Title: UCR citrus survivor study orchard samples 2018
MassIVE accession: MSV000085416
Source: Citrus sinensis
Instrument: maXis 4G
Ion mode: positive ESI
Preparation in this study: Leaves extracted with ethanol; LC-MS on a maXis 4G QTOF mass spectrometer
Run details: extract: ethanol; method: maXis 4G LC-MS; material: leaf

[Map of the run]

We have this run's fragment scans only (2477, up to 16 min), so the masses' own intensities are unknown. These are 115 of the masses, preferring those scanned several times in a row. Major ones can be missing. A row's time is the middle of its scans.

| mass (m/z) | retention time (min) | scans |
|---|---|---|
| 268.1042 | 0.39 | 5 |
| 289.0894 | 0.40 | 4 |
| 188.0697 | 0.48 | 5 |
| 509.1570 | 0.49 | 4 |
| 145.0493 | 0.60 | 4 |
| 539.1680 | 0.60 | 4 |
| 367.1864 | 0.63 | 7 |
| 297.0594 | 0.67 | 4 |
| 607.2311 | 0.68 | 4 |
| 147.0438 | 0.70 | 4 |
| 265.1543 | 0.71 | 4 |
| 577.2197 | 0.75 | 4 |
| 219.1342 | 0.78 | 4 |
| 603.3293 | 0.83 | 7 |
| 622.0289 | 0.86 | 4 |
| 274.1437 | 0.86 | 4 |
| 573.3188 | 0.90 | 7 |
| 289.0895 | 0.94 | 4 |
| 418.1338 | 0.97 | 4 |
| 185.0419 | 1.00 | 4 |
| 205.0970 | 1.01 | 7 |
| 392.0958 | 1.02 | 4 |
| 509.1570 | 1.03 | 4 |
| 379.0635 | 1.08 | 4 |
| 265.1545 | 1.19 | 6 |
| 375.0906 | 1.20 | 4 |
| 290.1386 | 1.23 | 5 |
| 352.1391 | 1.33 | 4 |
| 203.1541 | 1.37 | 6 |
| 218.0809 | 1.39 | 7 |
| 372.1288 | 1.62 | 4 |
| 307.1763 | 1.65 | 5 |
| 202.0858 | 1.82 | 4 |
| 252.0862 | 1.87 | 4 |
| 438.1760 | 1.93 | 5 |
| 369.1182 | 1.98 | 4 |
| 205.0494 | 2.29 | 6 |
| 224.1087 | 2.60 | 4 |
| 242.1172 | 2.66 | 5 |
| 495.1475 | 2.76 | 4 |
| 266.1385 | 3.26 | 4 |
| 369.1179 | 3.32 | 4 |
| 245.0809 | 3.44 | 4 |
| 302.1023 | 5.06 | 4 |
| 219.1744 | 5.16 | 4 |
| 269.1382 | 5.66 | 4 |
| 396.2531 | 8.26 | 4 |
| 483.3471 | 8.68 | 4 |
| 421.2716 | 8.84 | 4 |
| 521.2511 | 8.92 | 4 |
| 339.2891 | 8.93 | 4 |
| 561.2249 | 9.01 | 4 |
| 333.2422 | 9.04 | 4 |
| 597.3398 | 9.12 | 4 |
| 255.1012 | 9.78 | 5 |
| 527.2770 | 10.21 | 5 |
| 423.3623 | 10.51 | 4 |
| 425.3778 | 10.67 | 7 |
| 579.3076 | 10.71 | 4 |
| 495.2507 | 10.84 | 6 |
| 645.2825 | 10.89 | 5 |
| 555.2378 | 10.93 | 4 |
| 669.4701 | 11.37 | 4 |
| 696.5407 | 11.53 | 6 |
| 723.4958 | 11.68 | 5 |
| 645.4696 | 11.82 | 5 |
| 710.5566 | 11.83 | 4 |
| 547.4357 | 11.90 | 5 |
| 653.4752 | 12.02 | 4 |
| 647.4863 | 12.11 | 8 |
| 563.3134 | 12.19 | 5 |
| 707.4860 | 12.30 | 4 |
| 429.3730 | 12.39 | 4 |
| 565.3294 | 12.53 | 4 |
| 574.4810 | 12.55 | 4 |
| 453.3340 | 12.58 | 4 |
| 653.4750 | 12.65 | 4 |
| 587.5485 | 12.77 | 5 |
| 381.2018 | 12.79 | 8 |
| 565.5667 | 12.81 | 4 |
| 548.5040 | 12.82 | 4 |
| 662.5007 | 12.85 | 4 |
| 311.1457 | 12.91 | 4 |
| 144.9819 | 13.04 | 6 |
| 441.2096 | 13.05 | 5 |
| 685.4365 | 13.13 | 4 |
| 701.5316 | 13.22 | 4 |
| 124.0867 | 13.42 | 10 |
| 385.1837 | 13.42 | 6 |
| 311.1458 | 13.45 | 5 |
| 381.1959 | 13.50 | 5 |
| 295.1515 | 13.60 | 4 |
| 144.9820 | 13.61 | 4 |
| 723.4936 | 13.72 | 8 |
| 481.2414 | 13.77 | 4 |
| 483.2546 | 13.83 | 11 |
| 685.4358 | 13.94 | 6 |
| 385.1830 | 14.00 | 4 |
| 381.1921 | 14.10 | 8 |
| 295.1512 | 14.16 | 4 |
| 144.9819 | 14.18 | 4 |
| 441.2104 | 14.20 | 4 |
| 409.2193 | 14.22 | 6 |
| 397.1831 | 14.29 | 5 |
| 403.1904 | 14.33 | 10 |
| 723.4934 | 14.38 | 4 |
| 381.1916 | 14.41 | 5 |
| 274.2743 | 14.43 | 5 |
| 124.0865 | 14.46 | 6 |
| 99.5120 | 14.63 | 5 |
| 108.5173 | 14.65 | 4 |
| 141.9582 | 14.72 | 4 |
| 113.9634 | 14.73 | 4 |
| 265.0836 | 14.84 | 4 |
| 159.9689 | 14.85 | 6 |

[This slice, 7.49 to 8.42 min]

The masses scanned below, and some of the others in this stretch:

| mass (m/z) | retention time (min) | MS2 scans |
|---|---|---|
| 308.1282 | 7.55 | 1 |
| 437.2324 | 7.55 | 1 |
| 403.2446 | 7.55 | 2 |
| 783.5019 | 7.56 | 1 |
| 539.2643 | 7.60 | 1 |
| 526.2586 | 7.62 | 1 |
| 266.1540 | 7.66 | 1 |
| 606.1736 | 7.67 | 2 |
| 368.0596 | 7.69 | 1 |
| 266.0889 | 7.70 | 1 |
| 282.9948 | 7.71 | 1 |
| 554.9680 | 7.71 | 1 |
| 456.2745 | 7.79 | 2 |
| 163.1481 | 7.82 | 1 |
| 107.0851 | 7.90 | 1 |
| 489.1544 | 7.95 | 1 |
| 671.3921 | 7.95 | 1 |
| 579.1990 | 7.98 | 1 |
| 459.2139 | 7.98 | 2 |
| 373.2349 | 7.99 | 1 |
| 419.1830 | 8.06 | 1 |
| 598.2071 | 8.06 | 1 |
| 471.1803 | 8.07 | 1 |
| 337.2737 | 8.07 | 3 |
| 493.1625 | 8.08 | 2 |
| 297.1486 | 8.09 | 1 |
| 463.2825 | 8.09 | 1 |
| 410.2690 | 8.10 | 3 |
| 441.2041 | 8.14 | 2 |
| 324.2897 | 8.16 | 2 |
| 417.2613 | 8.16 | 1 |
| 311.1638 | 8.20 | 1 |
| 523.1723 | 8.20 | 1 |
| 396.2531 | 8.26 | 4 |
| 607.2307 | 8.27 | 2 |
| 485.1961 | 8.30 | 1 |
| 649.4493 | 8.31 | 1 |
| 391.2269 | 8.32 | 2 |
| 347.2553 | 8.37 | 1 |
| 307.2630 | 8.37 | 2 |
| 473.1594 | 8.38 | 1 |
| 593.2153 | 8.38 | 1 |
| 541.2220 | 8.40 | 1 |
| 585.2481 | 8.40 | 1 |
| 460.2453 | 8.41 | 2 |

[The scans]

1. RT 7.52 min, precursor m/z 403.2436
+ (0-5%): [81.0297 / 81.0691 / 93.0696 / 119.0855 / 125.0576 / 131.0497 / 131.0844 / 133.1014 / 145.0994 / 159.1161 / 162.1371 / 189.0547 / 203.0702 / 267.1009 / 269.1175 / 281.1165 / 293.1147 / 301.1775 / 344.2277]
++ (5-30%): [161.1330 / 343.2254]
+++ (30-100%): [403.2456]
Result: Ion C22H36NaO5+, likely [M+Na]+ of C22H36O5; structure open. Confidence 0.94. Likely class: Prenol lipids.
Peak assignments: 81.0691 C6H9+; 93.0696 C7H9+; 119.0855 C9H11+; 125.0576 C5H10NaO2+; 131.0497 C9H7O+; 131.0844 C10H11+; 133.1014 C10H13+; 159.1161 C12H15+; 161.1330 C12H17+; 189.0547 C11H9O3+; 203.0702 C12H11O3+; 301.1775 C17H26NaO3+ loss of C5H10O2; 343.2254 C22H31O3+; 403.2456 C22H36NaO5+ (precursor)

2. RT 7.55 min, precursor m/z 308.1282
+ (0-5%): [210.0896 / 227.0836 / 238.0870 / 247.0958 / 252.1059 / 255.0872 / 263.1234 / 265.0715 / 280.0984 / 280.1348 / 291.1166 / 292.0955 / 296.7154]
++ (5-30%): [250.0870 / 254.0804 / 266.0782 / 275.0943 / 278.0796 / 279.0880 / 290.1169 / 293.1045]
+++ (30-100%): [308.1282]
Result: Ion C19H18NO3+, likely [M+H]+ of C19H17NO3; structure open. Confidence 0.91. Likely class: Quinolines and derivatives.
Chance of each structure for C19H17NO3 [M+H]+: Rutacridone, C=C(C)C1Cc2c(cc(O)c3c(=O)c4ccccc4n(C)c23)O1: 0.17; Noracronycine, Cn1c2ccccc2c(=O)c2c(O)cc3c(c21)C=CC(C)(C)O3: 0.08; C=C(C)C1Cc2c(cc(OC)c3c(=O)c4ccccc4[nH]c23)O1: 0.05; C=C(C)C1Cc2c(cc3c(c2O)c(=O)c2ccccc2n3C)O1: 0.03; something else: 0.67
Peak assignments: 250.0870 C16H12NO2+ loss of C3H6O; 254.0804 C15H12NO3+ loss of C4H6; 255.0872 C15H13NO3+•; 265.0715 C16H11NO3+•; 275.0943 C18H13NO2+•; 278.0796 C17H12NO3+ loss of C2H6; 279.0880 C17H13NO3+•; 290.1169 C19H16NO2+ loss of H2O; 292.0955 C18H14NO3+ loss of CH4; 293.1045 C18H15NO3+•; 308.1282 C19H18NO3+ (precursor)

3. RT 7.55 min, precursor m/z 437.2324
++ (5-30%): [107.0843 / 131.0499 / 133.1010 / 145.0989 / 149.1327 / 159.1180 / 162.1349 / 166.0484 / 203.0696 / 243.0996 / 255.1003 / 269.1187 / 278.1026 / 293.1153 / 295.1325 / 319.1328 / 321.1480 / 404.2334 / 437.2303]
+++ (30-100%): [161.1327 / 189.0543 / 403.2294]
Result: Best ion formula, uncertain: C27H33O5+. A better scan would help confirm this. Confidence 0.81.
Peak assignments: 107.0843 C8H11+; 133.1010 C10H13+; 149.1327 C11H17+; 161.1327 C12H17+; 189.0543 C11H9O3+; 203.0696 C12H11O3+; 255.1003 C16H15O3+ loss of C11H18O2; 293.1153 C19H17O3+ loss of C8H16O2; 295.1325 C19H19O3+ loss of C8H14O2; 319.1328 C21H19O3+ loss of C6H14O2; 321.1480 C21H21O3+ loss of C6H12O2; 437.2303 C27H33O5+ (precursor)

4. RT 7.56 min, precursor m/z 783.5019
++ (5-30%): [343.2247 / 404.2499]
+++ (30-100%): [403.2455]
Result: Appears at about the same time as scan 1, and the two masses fit one molecule, C22H36O5, as [M+Na]+ there and [2M+Na]+ here. That would make the ion C44H72NaO10+.

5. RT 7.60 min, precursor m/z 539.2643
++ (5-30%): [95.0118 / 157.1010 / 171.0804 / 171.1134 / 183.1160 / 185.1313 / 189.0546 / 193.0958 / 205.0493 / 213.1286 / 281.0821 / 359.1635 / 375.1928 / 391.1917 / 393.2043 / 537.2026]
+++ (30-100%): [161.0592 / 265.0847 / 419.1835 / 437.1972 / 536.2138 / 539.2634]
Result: Best ion formula, uncertain: C31H39O8+.

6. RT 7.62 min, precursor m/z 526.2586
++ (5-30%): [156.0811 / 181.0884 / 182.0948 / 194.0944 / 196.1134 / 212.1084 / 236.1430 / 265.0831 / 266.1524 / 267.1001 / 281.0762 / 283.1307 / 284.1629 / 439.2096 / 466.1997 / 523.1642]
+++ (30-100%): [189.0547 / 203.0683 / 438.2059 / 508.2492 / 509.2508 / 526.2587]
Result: Best ion formula, uncertain: C33H36NO5+. Confidence 0.55.
Peak assignments: 156.0811 C11H10N+; 181.0884 C13H11N+•; 189.0547 C11H9O3+; 236.1430 C17H18N+; 266.1524 C18H20NO+; 267.1001 C17H15O3+; 284.1629 C18H22NO2+; 438.2059 C29H28NO3+ loss of C4H8O2; 466.1997 C30H28NO4+ loss of C3H8O; 508.2492 C33H34NO4+ loss of H2O; 526.2587 C33H36NO5+ (precursor)

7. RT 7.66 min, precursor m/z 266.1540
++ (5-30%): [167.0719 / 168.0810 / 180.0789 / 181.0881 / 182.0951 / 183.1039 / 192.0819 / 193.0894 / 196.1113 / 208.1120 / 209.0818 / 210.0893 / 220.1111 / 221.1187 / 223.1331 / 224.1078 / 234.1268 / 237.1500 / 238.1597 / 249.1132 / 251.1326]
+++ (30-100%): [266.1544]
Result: Ion C18H20NO+, likely [M+H]+ of C18H19NO; structure open.

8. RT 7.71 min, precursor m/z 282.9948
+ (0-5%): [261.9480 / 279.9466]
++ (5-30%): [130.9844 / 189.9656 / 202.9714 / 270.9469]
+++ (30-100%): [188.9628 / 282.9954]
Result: Reads as inorganic or metal-containing ion. Confidence 0.80.

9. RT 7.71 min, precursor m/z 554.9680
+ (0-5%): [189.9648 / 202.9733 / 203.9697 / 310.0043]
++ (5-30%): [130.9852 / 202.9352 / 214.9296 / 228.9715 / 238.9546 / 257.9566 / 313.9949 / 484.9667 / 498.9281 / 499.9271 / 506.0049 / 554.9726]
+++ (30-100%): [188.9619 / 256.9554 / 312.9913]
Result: Reads as inorganic or metal-containing ion. Confidence 0.65.

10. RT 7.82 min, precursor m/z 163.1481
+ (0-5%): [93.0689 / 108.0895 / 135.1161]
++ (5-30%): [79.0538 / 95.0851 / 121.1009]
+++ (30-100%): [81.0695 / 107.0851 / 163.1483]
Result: The ion is C12H19+. Confidence 1.00.
Peak assignments: 79.0538 C6H7+ loss of C6H12; 81.0695 C6H9+ loss of C6H10; 93.0689 C7H9+ loss of C5H10; 95.0851 C7H11+ loss of C5H8; 107.0851 C8H11+ loss of C4H8; 121.1009 C9H13+ loss of C3H6; 135.1161 C10H15+ loss of C2H4; 163.1483 C12H19+ (precursor)

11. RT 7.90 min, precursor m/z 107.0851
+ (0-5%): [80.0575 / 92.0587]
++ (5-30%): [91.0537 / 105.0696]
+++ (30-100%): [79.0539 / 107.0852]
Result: The ion is C8H11+. Confidence 1.00.
Peak assignments: 79.0539 C6H7+ loss of C2H4; 91.0537 C7H7+ loss of CH4; 107.0852 C8H11+ (precursor)

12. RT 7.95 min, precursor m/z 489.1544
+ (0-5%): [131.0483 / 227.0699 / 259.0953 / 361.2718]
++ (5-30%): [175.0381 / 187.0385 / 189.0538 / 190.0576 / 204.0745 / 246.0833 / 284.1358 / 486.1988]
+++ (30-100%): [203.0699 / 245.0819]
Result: Best ion formula, uncertain: C28H25O8+. A better scan would help confirm this.

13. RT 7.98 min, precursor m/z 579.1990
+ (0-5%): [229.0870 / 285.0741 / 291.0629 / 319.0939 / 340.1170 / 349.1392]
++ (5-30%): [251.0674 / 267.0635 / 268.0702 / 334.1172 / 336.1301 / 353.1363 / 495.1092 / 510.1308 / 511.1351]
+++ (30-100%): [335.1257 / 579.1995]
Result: Ion C33H32NaO8+, likely [M+Na]+ of C33H32O8; structure open. Confidence 0.96.
Chance of each structure for C33H32O8 [M+Na]+: C=CC(C)(C)c1c2c(c(OC3c4c(ccc5ccc(=O)oc45)OC(C)(C)C3O)c3ccc(=O)oc13)C=CC(C)(C)O2: 0.09; C=CC(C)(C)c1c2c(cc3ccc(=O)oc13)C(OC1c3c(ccc4ccc(=O)oc34)OC(C)(C)C1O)=CC(C)(C)O2: 0.03; something else: 0.88
Peak assignments: 251.0674 C14H12NaO3+; 268.0702 C14H13NaO4+•; 291.0629 C16H12NaO4+; 319.0939 C18H16NaO4+; 334.1172 C19H19NaO4+•; 349.1392 C20H22NaO4+; 511.1351 C28H24NaO8+ loss of C5H8; 579.1995 C33H32NaO8+ (precursor)

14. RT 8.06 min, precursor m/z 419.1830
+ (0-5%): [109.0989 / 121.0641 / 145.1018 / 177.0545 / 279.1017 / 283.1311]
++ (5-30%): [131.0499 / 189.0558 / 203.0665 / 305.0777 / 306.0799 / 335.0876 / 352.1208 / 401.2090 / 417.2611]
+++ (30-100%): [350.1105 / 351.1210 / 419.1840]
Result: Ion C24H28NaO5+, likely [M+Na]+ of C24H28O5; structure open.

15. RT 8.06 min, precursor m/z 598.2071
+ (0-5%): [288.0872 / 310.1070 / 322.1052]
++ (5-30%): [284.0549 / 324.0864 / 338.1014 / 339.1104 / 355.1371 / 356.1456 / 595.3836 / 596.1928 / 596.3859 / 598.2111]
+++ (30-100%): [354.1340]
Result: Best ion formula, uncertain: C34H32NO9+. Confidence 0.69.
Peak assignments: 284.0549 C15H10NO5+; 288.0872 C15H14NO5+; 310.1070 C18H16NO4+; 322.1052 C19H16NO4+; 324.0864 C18H14NO5+; 338.1014 C19H16NO5+; 354.1340 C20H20NO5+; 598.2111 C34H32NO9+ (precursor)

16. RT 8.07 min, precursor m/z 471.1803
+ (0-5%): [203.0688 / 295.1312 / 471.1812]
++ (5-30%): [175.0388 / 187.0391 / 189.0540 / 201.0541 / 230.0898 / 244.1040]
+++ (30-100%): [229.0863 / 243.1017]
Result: Ion C29H27O6+, likely [M+H]+ of C29H26O6; structure open. Confidence 0.76. Likely class: Coumarins and derivatives.
Peak assignments: 175.0388 C10H7O3+; 187.0391 C11H7O3+; 189.0540 C11H9O3+; 201.0541 C12H9O3+; 229.0863 C14H13O3+; 243.1017 C15H15O3+; 295.1312 C19H19O3+ loss of C10H8O3; 471.1812 C29H27O6+ (precursor)

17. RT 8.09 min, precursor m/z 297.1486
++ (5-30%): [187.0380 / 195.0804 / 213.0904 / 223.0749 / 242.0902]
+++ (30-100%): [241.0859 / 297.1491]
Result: The ion is C19H21O3+. Confidence 1.00.
Peak assignments: 187.0380 C11H7O3+ loss of C8H14; 195.0804 C14H11O+ loss of C5H10O2; 213.0904 C14H13O2+ loss of C5H8O; 223.0749 C15H11O2+ loss of C4H10O; 241.0859 C15H13O3+ loss of C4H8

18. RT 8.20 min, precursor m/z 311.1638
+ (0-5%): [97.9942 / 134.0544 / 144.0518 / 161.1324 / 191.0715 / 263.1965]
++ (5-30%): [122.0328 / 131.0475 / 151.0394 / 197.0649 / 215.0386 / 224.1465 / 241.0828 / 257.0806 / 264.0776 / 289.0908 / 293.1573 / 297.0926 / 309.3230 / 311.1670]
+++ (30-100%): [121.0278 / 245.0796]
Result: The ion is C20H23O3+. Confidence 0.95.
Peak assignments: 121.0278 C7H5O2+ loss of C13H18O; 151.0394 C8H7O3+ loss of C12H16; 161.1324 C12H17+ loss of C8H6O3; 311.1670 C20H23O3+ (precursor)

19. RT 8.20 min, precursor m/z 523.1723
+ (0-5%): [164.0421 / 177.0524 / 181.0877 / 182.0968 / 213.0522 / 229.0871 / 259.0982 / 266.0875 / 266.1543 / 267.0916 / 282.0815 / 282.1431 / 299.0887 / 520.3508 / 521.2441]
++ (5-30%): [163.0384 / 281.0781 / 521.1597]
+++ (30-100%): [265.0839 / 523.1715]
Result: Best ion formula, uncertain: C30H28NaO7+. Confidence 0.51.
Peak assignments: 163.0384 C9H7O3+; 177.0524 C8H10NaO3+; 213.0522 C11H10NaO3+; 265.0839 C15H14NaO3+; 281.0781 C15H14NaO4+; 299.0887 C15H16NaO5+; 523.1715 C30H28NaO7+ (precursor)

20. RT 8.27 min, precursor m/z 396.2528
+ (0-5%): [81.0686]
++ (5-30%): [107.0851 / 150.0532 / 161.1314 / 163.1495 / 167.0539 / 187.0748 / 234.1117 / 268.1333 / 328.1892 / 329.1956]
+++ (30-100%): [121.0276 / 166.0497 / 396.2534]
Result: Best ion formula, uncertain: C25H34NO3+. Confidence 0.89.
Peak assignments: 107.0851 C8H11+; 121.0276 C7H5O2+; 161.1314 C12H17+; 166.0497 C8H8NO3+; 187.0748 C12H11O2+; 234.1117 C13H16NO3+ loss of C12H18; 268.1333 C17H18NO2+ loss of C8H16O; 328.1892 C20H26NO3+ loss of C5H8; 396.2534 C25H34NO3+ (precursor)

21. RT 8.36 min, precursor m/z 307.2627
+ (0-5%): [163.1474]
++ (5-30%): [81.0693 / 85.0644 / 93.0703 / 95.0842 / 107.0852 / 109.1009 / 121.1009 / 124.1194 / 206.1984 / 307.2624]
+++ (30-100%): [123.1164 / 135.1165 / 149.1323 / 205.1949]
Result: The ion is C20H35O2+. Confidence 1.00.
Peak assignments: 81.0693 C6H9+; 85.0644 C5H9O+; 93.0703 C7H9+; 107.0852 C8H11+; 109.1009 C8H13+ loss of C12H22O2; 121.1009 C9H13+ loss of C11H22O2; 123.1164 C9H15+ loss of C11H20O2; 135.1165 C10H15+ loss of C10H20O2; 149.1323 C11H17+ loss of C9H18O2; 163.1474 C12H19+ loss of C8H16O2; 205.1949 C15H25+ loss of C5H10O2; 307.2624 C20H35O2+ (precursor)

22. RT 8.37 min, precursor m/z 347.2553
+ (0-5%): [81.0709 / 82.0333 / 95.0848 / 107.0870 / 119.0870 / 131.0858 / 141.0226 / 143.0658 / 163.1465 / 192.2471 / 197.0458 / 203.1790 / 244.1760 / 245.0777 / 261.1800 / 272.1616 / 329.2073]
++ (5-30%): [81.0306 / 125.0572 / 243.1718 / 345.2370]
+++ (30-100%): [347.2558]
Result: By mass alone: 131.0858 C10H11+, 95.0848 C7H11+.

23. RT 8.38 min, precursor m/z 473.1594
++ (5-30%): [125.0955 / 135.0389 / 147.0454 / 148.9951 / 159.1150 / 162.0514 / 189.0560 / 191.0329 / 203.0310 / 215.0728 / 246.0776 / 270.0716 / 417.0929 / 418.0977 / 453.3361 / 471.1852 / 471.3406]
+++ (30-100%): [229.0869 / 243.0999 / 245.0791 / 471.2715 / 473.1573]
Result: Best ion formula, uncertain: C28H25O7+.

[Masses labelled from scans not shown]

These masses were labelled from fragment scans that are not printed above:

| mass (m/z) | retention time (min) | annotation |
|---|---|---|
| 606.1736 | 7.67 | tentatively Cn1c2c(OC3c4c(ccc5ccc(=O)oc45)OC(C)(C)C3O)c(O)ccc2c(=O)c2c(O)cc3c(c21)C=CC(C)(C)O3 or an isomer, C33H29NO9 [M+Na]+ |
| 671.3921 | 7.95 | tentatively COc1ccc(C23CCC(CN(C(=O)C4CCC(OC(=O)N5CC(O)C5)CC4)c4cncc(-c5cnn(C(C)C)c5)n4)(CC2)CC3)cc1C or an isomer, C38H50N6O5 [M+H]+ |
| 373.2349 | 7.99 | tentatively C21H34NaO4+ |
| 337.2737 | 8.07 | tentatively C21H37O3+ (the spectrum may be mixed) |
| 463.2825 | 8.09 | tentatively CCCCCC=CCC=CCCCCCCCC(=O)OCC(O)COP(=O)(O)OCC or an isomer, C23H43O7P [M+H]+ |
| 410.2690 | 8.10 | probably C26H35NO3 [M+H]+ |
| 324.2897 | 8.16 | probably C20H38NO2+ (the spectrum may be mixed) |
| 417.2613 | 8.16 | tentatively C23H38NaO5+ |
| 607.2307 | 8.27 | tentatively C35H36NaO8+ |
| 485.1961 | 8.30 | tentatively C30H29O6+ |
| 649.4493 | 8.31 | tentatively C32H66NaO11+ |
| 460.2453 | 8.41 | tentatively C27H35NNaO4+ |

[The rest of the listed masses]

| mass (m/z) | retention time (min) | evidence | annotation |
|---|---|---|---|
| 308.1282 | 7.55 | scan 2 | probably C19H17NO3 [M+H]+ |
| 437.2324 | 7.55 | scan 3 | tentatively C27H33O5+ |
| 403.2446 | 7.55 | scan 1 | probably C22H36O5 [M+Na]+ |
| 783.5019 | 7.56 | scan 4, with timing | probably [2M+Na]+ of the molecule that gives 403.2446 (C22H36O5) |
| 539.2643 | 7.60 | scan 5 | tentatively C31H39O8+ |
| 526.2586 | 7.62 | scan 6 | tentatively C33H36NO5+ |
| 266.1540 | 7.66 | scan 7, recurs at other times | probably C18H19NO [M+H]+ (perhaps background, or a peak's tail) |
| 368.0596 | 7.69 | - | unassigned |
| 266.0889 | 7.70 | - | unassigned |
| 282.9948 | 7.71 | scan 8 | probably an inorganic or metal-containing ion |
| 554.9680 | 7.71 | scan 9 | probably an inorganic or metal-containing ion |
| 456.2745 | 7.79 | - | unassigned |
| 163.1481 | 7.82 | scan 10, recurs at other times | C12H19+ (perhaps background, or a peak's tail) |
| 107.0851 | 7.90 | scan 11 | C8H11+ |
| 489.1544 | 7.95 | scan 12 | tentatively C28H25O8+ |
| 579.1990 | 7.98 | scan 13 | probably C33H32O8 [M+Na]+ |
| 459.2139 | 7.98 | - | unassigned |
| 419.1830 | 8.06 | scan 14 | probably C24H28O5 [M+Na]+ |
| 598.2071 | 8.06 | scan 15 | tentatively C34H32NO9+ |
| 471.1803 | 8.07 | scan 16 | probably C29H26O6 [M+H]+ |
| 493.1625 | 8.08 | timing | probably [M+Na]+ of the molecule that gives 471.1803 (C29H26O6) |
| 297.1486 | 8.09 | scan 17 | C19H21O3+ |
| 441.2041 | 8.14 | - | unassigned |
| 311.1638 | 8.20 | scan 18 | C20H23O3+ |
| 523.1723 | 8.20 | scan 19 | tentatively C30H28NaO7+ |
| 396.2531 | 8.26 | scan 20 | tentatively C25H34NO3+ |
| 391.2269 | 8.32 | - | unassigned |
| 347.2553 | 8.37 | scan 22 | unassigned |
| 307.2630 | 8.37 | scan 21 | C20H35O2+ |
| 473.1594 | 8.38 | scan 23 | tentatively C28H25O7+ |
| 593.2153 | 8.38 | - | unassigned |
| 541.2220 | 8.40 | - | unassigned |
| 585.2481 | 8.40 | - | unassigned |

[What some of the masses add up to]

- At 7.55 min, 2 masses probably come from one molecule, C22H36O5: 403.2446 [M+Na]+ and 783.5019 [2M+Na]+.
- At 8.07 min, 2 masses probably come from one molecule, C29H26O6: 471.1803 [M+H]+ and 493.1625 [M+Na]+.